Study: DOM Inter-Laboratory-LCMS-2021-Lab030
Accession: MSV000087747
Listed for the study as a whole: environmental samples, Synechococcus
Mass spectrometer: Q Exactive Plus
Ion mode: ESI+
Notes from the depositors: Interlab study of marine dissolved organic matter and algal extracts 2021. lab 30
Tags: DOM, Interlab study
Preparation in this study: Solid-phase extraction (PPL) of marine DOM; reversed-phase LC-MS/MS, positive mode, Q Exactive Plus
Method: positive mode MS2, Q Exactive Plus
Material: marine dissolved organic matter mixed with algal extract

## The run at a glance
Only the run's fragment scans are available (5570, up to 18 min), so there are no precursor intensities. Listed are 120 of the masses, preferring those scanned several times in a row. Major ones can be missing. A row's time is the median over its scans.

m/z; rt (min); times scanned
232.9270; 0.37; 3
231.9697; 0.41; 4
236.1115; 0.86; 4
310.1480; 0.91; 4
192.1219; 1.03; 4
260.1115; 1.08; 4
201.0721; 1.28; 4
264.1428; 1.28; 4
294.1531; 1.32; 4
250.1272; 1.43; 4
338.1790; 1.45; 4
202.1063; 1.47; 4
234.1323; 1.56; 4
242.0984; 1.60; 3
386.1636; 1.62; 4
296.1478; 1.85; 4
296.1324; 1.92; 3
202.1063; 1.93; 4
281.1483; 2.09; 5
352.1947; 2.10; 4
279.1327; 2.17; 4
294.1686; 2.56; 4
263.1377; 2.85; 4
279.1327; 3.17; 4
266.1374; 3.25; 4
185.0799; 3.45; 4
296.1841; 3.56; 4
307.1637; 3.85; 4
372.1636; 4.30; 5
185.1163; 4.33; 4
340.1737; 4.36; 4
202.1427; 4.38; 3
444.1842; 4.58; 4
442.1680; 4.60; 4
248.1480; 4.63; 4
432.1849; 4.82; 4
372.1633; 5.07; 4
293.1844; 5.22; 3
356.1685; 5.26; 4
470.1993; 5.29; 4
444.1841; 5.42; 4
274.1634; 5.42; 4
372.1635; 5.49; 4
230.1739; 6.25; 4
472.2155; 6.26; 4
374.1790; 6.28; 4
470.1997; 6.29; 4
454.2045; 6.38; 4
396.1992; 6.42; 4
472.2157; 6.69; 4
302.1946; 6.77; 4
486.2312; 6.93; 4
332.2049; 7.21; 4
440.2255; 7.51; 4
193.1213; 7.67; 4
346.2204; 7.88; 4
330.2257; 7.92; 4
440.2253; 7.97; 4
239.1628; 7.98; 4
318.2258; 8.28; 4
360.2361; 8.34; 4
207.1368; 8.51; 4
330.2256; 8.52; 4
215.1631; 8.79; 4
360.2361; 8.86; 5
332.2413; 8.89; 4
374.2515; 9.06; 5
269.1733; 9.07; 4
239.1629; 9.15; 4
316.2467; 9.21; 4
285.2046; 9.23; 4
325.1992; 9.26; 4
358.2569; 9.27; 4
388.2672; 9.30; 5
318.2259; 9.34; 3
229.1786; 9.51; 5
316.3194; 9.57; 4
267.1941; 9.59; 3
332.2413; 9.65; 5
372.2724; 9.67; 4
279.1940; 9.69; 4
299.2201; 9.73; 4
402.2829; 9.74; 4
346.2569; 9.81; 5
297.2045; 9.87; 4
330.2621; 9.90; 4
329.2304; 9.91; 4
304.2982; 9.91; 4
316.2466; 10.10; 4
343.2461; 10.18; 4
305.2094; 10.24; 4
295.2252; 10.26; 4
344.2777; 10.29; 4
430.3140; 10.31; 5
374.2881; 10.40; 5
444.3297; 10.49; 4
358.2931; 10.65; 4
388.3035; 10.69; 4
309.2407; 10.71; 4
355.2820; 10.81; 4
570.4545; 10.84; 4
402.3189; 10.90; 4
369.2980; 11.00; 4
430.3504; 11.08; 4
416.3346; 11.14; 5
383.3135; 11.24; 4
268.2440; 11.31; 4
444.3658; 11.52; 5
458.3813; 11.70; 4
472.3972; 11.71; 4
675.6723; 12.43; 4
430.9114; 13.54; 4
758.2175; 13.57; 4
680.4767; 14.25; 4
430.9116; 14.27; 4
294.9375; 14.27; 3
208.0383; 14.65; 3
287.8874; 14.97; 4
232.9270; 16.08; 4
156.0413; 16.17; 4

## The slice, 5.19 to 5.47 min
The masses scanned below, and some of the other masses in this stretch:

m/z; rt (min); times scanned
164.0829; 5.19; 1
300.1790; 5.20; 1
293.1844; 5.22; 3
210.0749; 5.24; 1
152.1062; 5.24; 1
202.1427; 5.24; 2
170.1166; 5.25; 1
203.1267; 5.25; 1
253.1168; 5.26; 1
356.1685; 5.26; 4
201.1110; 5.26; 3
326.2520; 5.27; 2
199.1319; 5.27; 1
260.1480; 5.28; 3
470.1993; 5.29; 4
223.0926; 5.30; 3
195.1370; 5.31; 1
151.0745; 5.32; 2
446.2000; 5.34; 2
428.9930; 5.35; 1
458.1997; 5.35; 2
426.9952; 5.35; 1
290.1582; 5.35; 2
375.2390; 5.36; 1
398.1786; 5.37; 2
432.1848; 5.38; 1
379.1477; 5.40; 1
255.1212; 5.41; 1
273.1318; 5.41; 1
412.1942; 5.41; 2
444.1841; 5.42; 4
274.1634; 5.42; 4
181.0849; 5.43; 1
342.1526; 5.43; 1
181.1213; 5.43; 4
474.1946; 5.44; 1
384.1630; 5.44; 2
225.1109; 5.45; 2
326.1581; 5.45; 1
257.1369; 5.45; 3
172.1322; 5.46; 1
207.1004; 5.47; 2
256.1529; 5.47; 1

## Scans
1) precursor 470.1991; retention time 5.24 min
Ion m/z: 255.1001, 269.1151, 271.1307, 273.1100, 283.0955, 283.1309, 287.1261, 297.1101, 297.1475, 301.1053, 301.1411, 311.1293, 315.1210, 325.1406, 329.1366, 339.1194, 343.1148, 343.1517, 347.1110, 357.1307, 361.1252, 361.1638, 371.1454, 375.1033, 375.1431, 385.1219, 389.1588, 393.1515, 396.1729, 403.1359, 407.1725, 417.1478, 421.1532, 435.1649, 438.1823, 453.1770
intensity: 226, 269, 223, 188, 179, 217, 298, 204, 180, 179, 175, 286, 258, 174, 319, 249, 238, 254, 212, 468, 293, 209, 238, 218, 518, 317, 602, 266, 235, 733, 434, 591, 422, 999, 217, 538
C22H32NO10+; most likely C22H28O10 as [M+NH4]+. No structure assigned.

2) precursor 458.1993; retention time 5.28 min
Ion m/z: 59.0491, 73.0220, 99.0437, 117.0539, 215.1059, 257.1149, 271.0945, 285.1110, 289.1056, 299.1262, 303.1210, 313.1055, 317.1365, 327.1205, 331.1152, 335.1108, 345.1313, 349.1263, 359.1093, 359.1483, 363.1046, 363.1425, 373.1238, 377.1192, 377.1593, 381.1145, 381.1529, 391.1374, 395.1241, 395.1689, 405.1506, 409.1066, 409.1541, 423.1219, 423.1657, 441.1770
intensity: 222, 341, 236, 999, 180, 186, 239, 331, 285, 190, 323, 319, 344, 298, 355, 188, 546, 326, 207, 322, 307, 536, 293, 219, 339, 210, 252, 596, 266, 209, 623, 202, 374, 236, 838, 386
C21H32NO10+; most likely C21H28O10 as [M+NH4]+. No structure assigned. (p = 0.90).
Peaks: 59.0491 = C3H7O+; 99.0437 = C5H7O2+; 117.0539 = C5H9O3+; 215.1059 = C14H15O2+; 299.1262 = C18H19O4+; 313.1055 = C18H17O5+; 317.1365 = C18H21O5+; 327.1205 = C19H19O5+; 331.1152 = C18H19O6+; 345.1313 = C19H21O6+; 349.1263 = C18H21O7+; 363.1046 = C18H19O8+; 363.1425 = C19H23O7+; 381.1529 = C19H25O8+ (C2H7NO2 lost); 391.1374 = C20H23O8+; 395.1689 = C20H27O8+ (CH5NO2 lost)

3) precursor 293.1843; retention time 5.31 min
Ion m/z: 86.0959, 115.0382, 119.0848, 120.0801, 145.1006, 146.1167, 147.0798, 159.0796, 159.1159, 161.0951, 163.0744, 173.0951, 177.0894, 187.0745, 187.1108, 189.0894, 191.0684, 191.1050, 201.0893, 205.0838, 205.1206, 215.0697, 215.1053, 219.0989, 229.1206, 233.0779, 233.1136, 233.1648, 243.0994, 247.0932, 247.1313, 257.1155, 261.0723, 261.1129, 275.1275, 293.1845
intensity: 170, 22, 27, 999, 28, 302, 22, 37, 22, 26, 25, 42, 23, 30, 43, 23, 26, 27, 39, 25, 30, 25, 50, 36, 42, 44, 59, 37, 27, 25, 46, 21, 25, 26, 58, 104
Tentatively COC(=O)C(CC(C)C)NC(=O)C(N)Cc1ccccc1 or a related isomer (C16H24N2O3, [M+H]+). (p = 0.51).
Ranked candidates for C16H24N2O3 [M+H]+: COC(=O)C(CC(C)C)NC(=O)C(N)Cc1ccccc1, p=36%; not listed, p=64%
Peaks: 86.0959 = C5H12N+; 120.0801 = C8H10N+ (C8H15NO3 lost); 146.1167 = C7H16NO2+ (C9H9NO lost); 173.0951 = C12H13O+ (C4H12N2O2 lost); 187.1108 = C13H15O+ (C3H10N2O2 lost); 215.1053 = C14H15O2+; 229.1206 = C15H17O2+; 247.1313 = C15H19O3+ (CH6N2 lost); 293.1845 = C16H25N2O3+ (precursor)

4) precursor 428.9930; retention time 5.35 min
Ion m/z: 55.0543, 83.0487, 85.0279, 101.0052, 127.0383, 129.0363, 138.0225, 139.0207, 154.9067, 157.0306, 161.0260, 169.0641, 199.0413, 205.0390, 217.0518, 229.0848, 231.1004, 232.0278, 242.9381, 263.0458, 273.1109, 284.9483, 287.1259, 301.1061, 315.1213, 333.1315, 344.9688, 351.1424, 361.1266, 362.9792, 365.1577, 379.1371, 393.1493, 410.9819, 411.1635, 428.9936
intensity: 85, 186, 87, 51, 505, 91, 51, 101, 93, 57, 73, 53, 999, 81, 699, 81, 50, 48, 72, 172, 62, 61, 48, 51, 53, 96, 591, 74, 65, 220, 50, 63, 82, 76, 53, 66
Fragments with one fitting formula: 127.0383 C6H7O3+, 85.0279 C4H5O2+, 83.0487 C5H7O+, 55.0543 C4H7+. No confident formula. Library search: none.

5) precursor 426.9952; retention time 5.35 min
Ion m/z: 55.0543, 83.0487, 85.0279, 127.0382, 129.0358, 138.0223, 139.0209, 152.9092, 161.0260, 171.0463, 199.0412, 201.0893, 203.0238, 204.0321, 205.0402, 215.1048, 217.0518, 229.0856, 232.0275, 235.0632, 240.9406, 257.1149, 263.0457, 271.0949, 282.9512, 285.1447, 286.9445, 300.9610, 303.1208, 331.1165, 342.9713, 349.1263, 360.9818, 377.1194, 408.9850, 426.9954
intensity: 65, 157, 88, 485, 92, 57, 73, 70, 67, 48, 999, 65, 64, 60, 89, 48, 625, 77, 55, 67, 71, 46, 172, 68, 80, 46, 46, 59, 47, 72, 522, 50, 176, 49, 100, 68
Neutral losses: H2O to 408.9850. Fragments with one fitting formula: 127.0382 C6H7O3+, 85.0279 C4H5O2+, 83.0487 C5H7O+, 55.0543 C4H7+. No confident formula. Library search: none.

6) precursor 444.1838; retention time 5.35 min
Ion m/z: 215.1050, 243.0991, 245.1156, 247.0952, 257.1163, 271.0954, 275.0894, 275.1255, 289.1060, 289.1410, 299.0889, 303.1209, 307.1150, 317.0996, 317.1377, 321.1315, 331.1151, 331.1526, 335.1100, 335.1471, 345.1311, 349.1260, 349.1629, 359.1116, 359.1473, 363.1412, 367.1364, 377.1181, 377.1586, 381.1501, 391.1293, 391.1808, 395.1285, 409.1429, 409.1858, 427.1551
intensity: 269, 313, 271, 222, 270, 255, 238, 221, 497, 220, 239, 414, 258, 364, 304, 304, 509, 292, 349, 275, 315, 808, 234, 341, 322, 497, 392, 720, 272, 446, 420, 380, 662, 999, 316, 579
The ion is C20H30NO10+. (p = 1.00).
Peaks: 215.1050 = C14H15O2+; 245.1156 = C15H17O3+ (C5H13NO7 lost); 247.0952 = C14H15O4+ (C6H15NO6 lost); 275.1255 = C16H19O4+ (C4H11NO6 lost); 289.1410 = C17H21O4+ (C3H9NO6 lost); 299.0889 = C17H15O5+; 303.1209 = C17H19O5+; 307.1150 = C16H19O6+ (C4H11NO4 lost); 317.0996 = C17H17O6+; 321.1315 = C17H21O6+ (C3H9NO4 lost); 331.1151 = C18H19O6+; 331.1526 = C19H23O5+; 335.1100 = C17H19O7+; 335.1471 = C18H23O6+ (C2H7NO4 lost); 345.1311 = C19H21O6+; 349.1260 = C18H21O7+; 349.1629 = C19H25O6+ (CH5NO4 lost); 359.1116 = C19H19O7+; 363.1412 = C19H23O7+; 367.1364 = C18H23O8+ (C2H7NO2 lost); 391.1808 = C17H29NO9+•

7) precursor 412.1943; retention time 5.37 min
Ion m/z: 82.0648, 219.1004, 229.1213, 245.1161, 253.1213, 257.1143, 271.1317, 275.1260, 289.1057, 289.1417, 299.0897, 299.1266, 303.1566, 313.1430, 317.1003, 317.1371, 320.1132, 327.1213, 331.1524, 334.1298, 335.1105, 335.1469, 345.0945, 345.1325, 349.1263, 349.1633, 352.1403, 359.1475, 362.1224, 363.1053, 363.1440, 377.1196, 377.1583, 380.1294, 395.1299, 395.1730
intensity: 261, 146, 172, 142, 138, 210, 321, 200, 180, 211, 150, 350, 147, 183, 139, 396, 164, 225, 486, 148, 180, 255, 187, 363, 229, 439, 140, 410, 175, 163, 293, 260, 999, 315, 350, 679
The ion is C20H30NO8+. (p = 1.00).
Peaks: 219.1004 = C13H15O3+ (C7H15NO5 lost); 229.1213 = C15H17O2+ (C5H13NO6 lost); 245.1161 = C15H17O3+ (C5H13NO5 lost); 253.1213 = C17H17O2+; 271.1317 = C17H19O3+; 275.1260 = C16H19O4+ (C4H11NO4 lost); 289.1417 = C17H21O4+ (C3H9NO4 lost); 299.0897 = C17H15O5+; 299.1266 = C18H19O4+; 303.1566 = C18H23O4+ (C2H7NO4 lost); 317.1003 = C17H17O6+; 317.1371 = C18H21O5+; 327.1213 = C19H19O5+; 331.1524 = C19H23O5+; 335.1105 = C17H19O7+; 335.1469 = C18H23O6+ (C2H7NO2 lost); 349.1263 = C18H21O7+; 349.1633 = C19H25O6+ (CH5NO2 lost); 359.1475 = C20H23O6+ (2 H2O + NH3 lost); 377.1583 = C20H25O7+ (H2O + NH3 lost)

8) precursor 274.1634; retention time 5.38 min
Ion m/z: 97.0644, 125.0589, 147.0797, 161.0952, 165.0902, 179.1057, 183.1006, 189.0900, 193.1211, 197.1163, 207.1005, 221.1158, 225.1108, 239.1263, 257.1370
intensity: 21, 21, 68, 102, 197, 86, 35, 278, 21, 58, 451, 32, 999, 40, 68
The ion is C13H24NO5+. (p = 1.00).
Peaks: 147.0797 = C10H11O+; 161.0952 = C11H13O+; 165.0902 = C10H13O2+; 179.1057 = C11H15O2+; 189.0900 = C12H13O2+; 197.1163 = C11H17O3+ (C2H7NO2 lost); 207.1005 = C12H15O3+; 225.1108 = C12H17O4+; 257.1370 = C13H21O5+ (NH3 lost)

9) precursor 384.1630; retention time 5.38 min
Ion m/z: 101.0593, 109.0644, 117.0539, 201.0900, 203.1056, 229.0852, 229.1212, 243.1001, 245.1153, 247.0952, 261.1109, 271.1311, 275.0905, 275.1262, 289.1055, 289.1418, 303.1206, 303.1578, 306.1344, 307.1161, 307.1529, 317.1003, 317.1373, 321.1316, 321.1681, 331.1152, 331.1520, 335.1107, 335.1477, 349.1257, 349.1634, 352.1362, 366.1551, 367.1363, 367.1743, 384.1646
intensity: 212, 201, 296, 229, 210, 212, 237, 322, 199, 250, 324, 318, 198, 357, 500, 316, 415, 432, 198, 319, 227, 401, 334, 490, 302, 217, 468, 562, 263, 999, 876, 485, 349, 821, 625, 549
The ion is C18H26NO8+. (p = 0.99).
Peaks: 101.0593 = C5H9O2+; 109.0644 = C7H9O+; 117.0539 = C5H9O3+; 201.0900 = C13H13O2+ (C5H13NO6 lost); 203.1056 = C13H15O2+ (C5H11NO6 lost); 229.1212 = C15H17O2+ (C3H9NO6 lost); 243.1001 = C15H15O3+; 245.1153 = C15H17O3+ (C3H9NO5 lost); 247.0952 = C14H15O4+ (C4H11NO4 lost); 261.1109 = C15H17O4+ (C3H9NO4 lost); 271.1311 = C17H19O3+; 275.0905 = C15H15O5+; 275.1262 = C16H19O4+ (C2H7NO4 lost); 289.1055 = C16H17O5+; 289.1418 = C17H21O4+ (CH5NO4 lost); 303.1206 = C17H19O5+; 307.1161 = C16H19O6+ (C2H7NO2 lost); 307.1529 = C17H23O5+ (CH3NO3 lost); 317.1003 = C17H17O6+; 321.1316 = C17H21O6+ (CH5NO2 lost); 331.1152 = C18H19O6+ (2 H2O + NH3 lost); 335.1107 = C17H19O7+; 349.1257 = C18H21O7+ (H2O + NH3 lost); 352.1362 = C17H22NO7+ (CH4O lost); 367.1363 = C18H23O8+ (NH3 lost); 384.1646 = C18H26NO8+ (precursor)

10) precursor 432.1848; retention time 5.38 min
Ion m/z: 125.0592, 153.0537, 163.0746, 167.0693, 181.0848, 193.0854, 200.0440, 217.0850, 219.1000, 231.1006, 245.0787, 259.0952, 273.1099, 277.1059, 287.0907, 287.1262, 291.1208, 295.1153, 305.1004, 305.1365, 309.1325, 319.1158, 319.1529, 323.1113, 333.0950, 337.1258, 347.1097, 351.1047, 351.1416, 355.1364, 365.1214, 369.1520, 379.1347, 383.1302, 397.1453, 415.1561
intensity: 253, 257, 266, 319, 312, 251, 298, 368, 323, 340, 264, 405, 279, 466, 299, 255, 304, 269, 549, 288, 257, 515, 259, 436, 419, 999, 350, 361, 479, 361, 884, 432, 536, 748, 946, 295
C19H30NO10+; most likely C19H26O10 as [M+NH4]+. No structure assigned. (p = 0.91).
Peaks: 125.0592 = C7H9O2+; 153.0537 = C8H9O3+; 163.0746 = C10H11O2+; 167.0693 = C9H11O3+; 181.0848 = C10H13O3+; 193.0854 = C11H13O3+; 217.0850 = C13H13O3+; 219.1000 = C13H15O3+; 231.1006 = C14H15O3+; 273.1099 = C16H17O4+; 287.0907 = C16H15O5+; 287.1262 = C17H19O4+; 291.1208 = C16H19O5+; 295.1153 = C15H19O6+ (C4H11NO4 lost); 305.1004 = C16H17O6+; 305.1365 = C17H21O5+; 309.1325 = C16H21O6+ (C3H9NO4 lost); 319.1158 = C17H19O6+; 319.1529 = C18H23O5+; 323.1113 = C16H19O7+; 333.0950 = C17H17O7+; 337.1258 = C17H21O7+; 347.1097 = C18H19O7+; 351.1047 = C17H19O8+; 351.1416 = C18H23O7+; 355.1364 = C17H23O8+ (C2H7NO2 lost); 365.1214 = C18H21O8+; 369.1520 = C18H25O8+ (CH5NO2 lost)

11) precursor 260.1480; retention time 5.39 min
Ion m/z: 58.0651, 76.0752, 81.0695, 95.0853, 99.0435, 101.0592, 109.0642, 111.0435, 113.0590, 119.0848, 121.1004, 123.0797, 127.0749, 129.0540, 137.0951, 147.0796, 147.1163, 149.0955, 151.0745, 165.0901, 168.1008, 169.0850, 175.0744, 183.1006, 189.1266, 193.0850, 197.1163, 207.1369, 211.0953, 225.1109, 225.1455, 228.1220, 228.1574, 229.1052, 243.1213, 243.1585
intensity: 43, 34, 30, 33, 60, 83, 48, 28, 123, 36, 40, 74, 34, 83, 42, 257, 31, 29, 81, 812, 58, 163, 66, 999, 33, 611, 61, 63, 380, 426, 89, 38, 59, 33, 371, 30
The ion is C12H22NO5+. (p = 1.00).
Peaks: 99.0435 = C5H7O2+ (C7H15NO3 lost); 101.0592 = C5H9O2+ (C7H13NO3 lost); 109.0642 = C7H9O+ (C5H13NO4 lost); 113.0590 = C6H9O2+ (C6H13NO3 lost); 121.1004 = C9H13+ (C3H9NO5 lost); 123.0797 = C8H11O+ (C4H11NO4 lost); 129.0540 = C6H9O3+ (C6H13NO2 lost); 137.0951 = C9H13O+ (C3H9NO4 lost); 147.0796 = C10H11O+; 151.0745 = C9H11O2+; 165.0901 = C10H13O2+; 168.1008 = C9H14NO2+ (C3H8O3 lost); 169.0850 = C9H13O3+ (C3H9NO2 lost); 175.0744 = C11H11O2+; 183.1006 = C10H15O3+ (C2H7NO2 lost); 193.0850 = C11H13O3+; 197.1163 = C11H17O3+ (CH5NO2 lost); 211.0953 = C11H15O4+; 225.1109 = C12H17O4+ (H2O + NH3 lost); 243.1213 = C12H19O5+ (NH3 lost)

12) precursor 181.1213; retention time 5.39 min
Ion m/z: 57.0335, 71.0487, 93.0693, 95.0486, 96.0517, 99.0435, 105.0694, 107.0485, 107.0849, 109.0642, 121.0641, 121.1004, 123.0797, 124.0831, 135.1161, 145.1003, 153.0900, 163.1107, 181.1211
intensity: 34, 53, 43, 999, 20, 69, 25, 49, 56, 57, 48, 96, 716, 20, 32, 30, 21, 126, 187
The ion is C11H17O2+. (p = 0.99).
Peaks: 71.0487 = C4H7O+ (C7H10O lost); 93.0693 = C7H9+ (C4H8O2 lost); 95.0486 = C6H7O+ (C5H10O lost); 99.0435 = C5H7O2+ (C6H10 lost); 107.0485 = C7H7O+ (C4H10O lost); 107.0849 = C8H11+ (C3H6O2 lost); 109.0642 = C7H9O+ (C4H8O lost); 121.0641 = C8H9O+ (C3H8O lost); 121.1004 = C9H13+ (C2H4O2 lost); 123.0797 = C8H11O+ (C3H6O lost); 163.1107 = C11H15O+ (H2O lost); 181.1211 = C11H17O2+ (precursor)

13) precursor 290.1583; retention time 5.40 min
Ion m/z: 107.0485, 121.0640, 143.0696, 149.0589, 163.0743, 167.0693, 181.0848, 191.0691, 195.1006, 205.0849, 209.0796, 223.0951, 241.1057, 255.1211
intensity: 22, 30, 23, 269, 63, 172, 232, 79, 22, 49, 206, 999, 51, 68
C13H24NO6+; most likely C13H20O6 as [M+NH4]+. No structure assigned. (p = 0.99).
Peaks: 149.0589 = C9H9O2+; 163.0743 = C10H11O2+; 181.0848 = C10H13O3+; 191.0691 = C11H11O3+; 205.0849 = C12H13O3+; 209.0796 = C11H13O4+; 223.0951 = C12H15O4+; 241.1057 = C12H17O5+; 255.1211 = C13H19O5+ (H2O + NH3 lost)

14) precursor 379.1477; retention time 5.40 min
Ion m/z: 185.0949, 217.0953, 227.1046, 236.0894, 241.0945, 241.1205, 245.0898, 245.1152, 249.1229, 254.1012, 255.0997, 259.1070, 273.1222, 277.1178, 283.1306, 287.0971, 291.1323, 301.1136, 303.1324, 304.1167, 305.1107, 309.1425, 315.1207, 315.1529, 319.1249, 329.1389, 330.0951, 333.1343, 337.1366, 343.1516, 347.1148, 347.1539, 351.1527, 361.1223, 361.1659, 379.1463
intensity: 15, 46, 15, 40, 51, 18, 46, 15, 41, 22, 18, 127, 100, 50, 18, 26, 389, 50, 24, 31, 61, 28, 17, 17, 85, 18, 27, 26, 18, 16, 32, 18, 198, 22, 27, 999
Ion formula probably C18H23N2O7+. (p = 0.89).
Peaks: 217.0953 = C12H13N2O2+ (C6H10O5 lost); 236.0894 = C12H14NO4+ (C6H9NO3 lost); 241.1205 = C16H17O2+ (C2H6N2O5 lost); 245.0898 = C13H13N2O3+ (C5H10O4 lost); 249.1229 = C13H17N2O3+ (C5H6O4 lost); 254.1012 = C12H16NO5+ (C6H7NO2 lost); 255.0997 = C16H15O3+ (C2H8N2O4 lost); 259.1070 = C14H15N2O3+ (C4H8O4 lost); 273.1222 = C15H17N2O3+ (C3H6O4 lost); 291.1323 = C15H19N2O4+ (C3H4O3 lost); 301.1136 = C13H19NO7+•; 303.1324 = C16H19N2O4+ (C2H4O3 lost); 304.1167 = C16H18NO5+ (C2H5NO2 lost); 305.1107 = C15H17N2O5+ (C3H6O2 lost); 309.1425 = C15H21N2O5+ (C3H2O2 lost); 330.0951 = C17H16NO6+; 337.1366 = C16H21N2O6+ (C2H2O lost); 351.1527 = C17H23N2O6+ (CO lost); 379.1463 = C18H23N2O7+ (precursor)

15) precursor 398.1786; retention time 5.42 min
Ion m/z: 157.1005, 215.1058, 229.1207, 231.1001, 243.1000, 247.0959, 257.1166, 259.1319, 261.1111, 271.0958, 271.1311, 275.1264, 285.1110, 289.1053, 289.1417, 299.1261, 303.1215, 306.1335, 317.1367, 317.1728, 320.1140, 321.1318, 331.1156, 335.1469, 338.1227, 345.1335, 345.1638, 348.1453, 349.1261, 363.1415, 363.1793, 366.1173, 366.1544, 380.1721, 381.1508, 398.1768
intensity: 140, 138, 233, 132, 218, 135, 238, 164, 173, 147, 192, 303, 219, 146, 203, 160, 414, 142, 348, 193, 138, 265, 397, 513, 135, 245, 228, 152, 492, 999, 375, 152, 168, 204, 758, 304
C19H28NO8+; most likely C19H24O8 as [M+NH4]+. No structure assigned. (p = 0.96).
Peaks: 157.1005 = C12H13+; 215.1058 = C14H15O2+ (C5H13NO6 lost); 229.1207 = C15H17O2+ (C4H11NO6 lost); 231.1001 = C14H15O3+ (C5H13NO5 lost); 247.0959 = C14H15O4+ (C5H13NO4 lost); 257.1166 = C16H17O3+; 259.1319 = C16H19O3+ (C3H9NO5 lost); 261.1111 = C15H17O4+ (C4H11NO4 lost); 271.0958 = C16H15O4+; 271.1311 = C17H19O3+; 275.1264 = C16H19O4+ (C3H9NO4 lost); 285.1110 = C17H17O4+; 289.1053 = C16H17O5+; 289.1417 = C17H21O4+ (C2H7NO4 lost); 299.1261 = C18H19O4+; 303.1215 = C17H19O5+; 317.1367 = C18H21O5+; 321.1318 = C17H21O6+ (C2H7NO2 lost); 331.1156 = C18H19O6+; 335.1469 = C18H23O6+ (CH5NO2 lost); 349.1261 = C18H21O7+; 363.1415 = C19H23O7+ (H2O + NH3 lost); 398.1768 = C19H28NO8+ (precursor)

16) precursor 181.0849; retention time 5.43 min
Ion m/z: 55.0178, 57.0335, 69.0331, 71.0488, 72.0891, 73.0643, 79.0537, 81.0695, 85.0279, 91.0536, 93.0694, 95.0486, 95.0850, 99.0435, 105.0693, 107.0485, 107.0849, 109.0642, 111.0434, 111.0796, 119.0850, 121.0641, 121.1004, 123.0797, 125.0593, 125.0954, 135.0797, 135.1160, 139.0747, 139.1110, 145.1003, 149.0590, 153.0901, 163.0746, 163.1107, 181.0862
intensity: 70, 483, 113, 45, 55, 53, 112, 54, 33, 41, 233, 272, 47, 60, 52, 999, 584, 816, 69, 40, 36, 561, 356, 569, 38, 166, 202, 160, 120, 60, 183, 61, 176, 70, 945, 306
The ion is C10H13O3+. (p = 1.00).
Peaks: 55.0178 = C3H3O+ (C7H10O2 lost); 57.0335 = C3H5O+ (C7H8O2 lost); 69.0331 = C4H5O+ (C6H8O2 lost); 71.0488 = C4H7O+ (C6H6O2 lost); 73.0643 = C4H9O+ (C6H4O2 lost); 79.0537 = C6H7+ (C4H6O3 lost); 81.0695 = C6H9+ (C4H4O3 lost); 91.0536 = C7H7+ (C3H6O3 lost); 93.0694 = C7H9+ (C3H4O3 lost); 95.0486 = C6H7O+ (C4H6O2 lost); 95.0850 = C7H11+ (C3H2O3 lost); 99.0435 = C5H7O2+ (C5H6O lost); 105.0693 = C8H9+ (C2H4O3 lost); 107.0485 = C7H7O+ (C3H6O2 lost); 107.0849 = C8H11+ (C2H2O3 lost); 109.0642 = C7H9O+ (C3H4O2 lost); 111.0434 = C6H7O2+ (C4H6O lost); 111.0796 = C7H11O+ (C3H2O2 lost); 121.0641 = C8H9O+ (C2H4O2 lost); 123.0797 = C8H11O+ (C2H2O2 lost); 125.0954 = C8H13O+ (C2O2 lost); 135.0797 = C9H11O+ (CH2O2 lost); 139.0747 = C8H11O2+ (C2H2O lost); 149.0590 = C9H9O2+ (CH4O lost); 153.0901 = C9H13O2+ (CO lost); 163.0746 = C10H11O2+ (H2O lost); 181.0862 = C10H13O3+ (precursor)

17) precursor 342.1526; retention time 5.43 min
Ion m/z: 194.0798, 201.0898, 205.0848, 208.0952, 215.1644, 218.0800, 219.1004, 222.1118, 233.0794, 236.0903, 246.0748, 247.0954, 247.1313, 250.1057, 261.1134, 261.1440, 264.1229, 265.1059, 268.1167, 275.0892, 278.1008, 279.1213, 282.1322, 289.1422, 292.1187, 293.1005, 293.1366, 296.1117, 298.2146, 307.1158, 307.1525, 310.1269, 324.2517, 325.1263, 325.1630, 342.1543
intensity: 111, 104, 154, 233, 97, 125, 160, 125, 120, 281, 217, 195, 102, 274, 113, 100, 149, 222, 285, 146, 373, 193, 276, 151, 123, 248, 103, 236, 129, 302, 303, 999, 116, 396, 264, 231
The ion is C16H24NO7+. (p = 1.00).
Peaks: 194.0798 = C10H12NO3+ (C6H12O4 lost); 201.0898 = C13H13O2+; 205.0848 = C12H13O3+ (C4H11NO4 lost); 208.0952 = C11H14NO3+ (C5H10O4 lost); 219.1004 = C13H15O3+ (C3H9NO4 lost); 222.1118 = C12H16NO3+ (C4H8O4 lost); 233.0794 = C13H13O4+; 236.0903 = C12H14NO4+ (C4H10O3 lost); 246.0748 = C13H12NO4+; 247.0954 = C14H15O4+; 247.1313 = C15H19O3+ (CH5NO4 lost); 250.1057 = C13H16NO4+ (C3H8O3 lost); 265.1059 = C14H17O5+ (C2H7NO2 lost); 268.1167 = C13H18NO5+ (C3H6O2 lost); 275.0892 = C15H15O5+; 278.1008 = C14H16NO5+; 279.1213 = C15H19O5+ (CH5NO2 lost); 282.1322 = C14H20NO5+ (C2H4O2 lost); 293.1005 = C15H17O6+; 296.1117 = C14H18NO6+ (C2H6O lost); 307.1158 = C16H19O6+ (H2O + NH3 lost); 310.1269 = C15H20NO6+ (CH4O lost); 325.1263 = C16H21O7+ (NH3 lost); 342.1543 = C16H24NO7+ (precursor)

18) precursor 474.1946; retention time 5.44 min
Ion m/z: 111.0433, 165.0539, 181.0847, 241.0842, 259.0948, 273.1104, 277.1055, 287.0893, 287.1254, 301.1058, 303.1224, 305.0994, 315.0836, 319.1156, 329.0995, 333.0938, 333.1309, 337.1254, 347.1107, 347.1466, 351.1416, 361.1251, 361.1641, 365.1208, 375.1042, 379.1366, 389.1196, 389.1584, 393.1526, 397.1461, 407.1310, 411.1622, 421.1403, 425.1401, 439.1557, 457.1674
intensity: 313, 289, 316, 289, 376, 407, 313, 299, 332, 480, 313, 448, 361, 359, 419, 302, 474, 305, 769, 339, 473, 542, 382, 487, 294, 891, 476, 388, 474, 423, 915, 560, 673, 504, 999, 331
C21H32NO11+; most likely C21H28O11 as [M+NH4]+. No structure assigned. (p = 0.97).
Peaks: 111.0433 = C6H7O2+; 165.0539 = C9H9O3+; 181.0847 = C10H13O3+; 241.0842 = C15H13O3+; 259.0948 = C15H15O4+; 277.1055 = C15H17O5+ (C6H15NO6 lost); 329.0995 = C18H17O6+; 333.1309 = C18H21O6+; 337.1254 = C17H21O7+ (C4H11NO4 lost); 347.1107 = C18H19O7+; 347.1466 = C19H23O6+; 351.1416 = C18H23O7+ (C3H9NO4 lost); 361.1251 = C19H21O7+; 365.1208 = C18H21O8+; 375.1042 = C19H19O8+; 379.1366 = C19H23O8+; 393.1526 = C20H25O8+; 397.1461 = C19H25O9+ (C2H7NO2 lost); 407.1310 = C20H23O9+; 411.1622 = C20H27O9+ (CH5NO2 lost); 457.1674 = C21H29O11+ (NH3 lost)

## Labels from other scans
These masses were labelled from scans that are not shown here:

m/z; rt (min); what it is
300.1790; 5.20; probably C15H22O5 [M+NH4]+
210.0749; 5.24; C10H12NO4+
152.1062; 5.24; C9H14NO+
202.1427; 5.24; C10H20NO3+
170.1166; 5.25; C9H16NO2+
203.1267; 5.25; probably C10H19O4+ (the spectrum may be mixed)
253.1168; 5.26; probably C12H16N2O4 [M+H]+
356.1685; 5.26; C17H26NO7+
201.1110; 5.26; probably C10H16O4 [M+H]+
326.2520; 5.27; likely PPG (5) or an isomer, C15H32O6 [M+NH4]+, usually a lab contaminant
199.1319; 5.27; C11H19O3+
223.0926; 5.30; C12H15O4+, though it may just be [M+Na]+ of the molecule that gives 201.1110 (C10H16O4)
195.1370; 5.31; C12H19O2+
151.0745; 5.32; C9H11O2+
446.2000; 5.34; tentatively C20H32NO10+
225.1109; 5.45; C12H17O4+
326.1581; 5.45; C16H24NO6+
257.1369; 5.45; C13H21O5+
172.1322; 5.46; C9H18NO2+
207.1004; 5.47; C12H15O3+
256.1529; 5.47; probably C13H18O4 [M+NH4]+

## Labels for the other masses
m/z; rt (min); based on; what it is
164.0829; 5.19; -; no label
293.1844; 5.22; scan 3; tentatively COC(=O)C(CC(C)C)NC(=O)C(N)Cc1ccccc1 or an isomer, C16H24N2O3 [M+H]+
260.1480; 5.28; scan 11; C12H22NO5+
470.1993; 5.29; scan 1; probably C22H28O10 [M+NH4]+
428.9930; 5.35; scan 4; no label
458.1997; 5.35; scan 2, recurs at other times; probably C21H28O10 [M+NH4]+ (perhaps background, or a peak's tail)
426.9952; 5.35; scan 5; no label
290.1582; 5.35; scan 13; probably C13H20O6 [M+NH4]+
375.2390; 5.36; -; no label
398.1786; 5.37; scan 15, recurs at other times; probably C19H24O8 [M+NH4]+ (perhaps background, or a peak's tail)
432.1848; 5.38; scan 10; probably C19H26O10 [M+NH4]+
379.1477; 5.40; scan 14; tentatively C18H23N2O7+
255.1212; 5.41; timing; probably [M+H-H2O]+ of the molecule that gives 290.1582 (C13H20O6)
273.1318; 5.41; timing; probably [M+H]+ of the molecule that gives 290.1582 (C13H20O6)
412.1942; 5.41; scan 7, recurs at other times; C20H30NO8+ (perhaps background, or a peak's tail)
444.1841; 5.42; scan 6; C20H30NO10+
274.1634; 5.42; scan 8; C13H24NO5+
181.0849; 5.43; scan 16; C10H13O3+
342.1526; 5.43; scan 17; C16H24NO7+
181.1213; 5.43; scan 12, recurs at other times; C11H17O2+ (perhaps background, or a peak's tail)
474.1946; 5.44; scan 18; probably C21H28O11 [M+NH4]+
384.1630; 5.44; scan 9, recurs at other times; C18H26NO8+ (perhaps background, or a peak's tail)

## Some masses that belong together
- At 5.35 min, 3 masses probably come from one molecule, C13H20O6: 290.1582 [M+NH4]+, 273.1318 [M+H]+ and 255.1212 [M+H-H2O]+.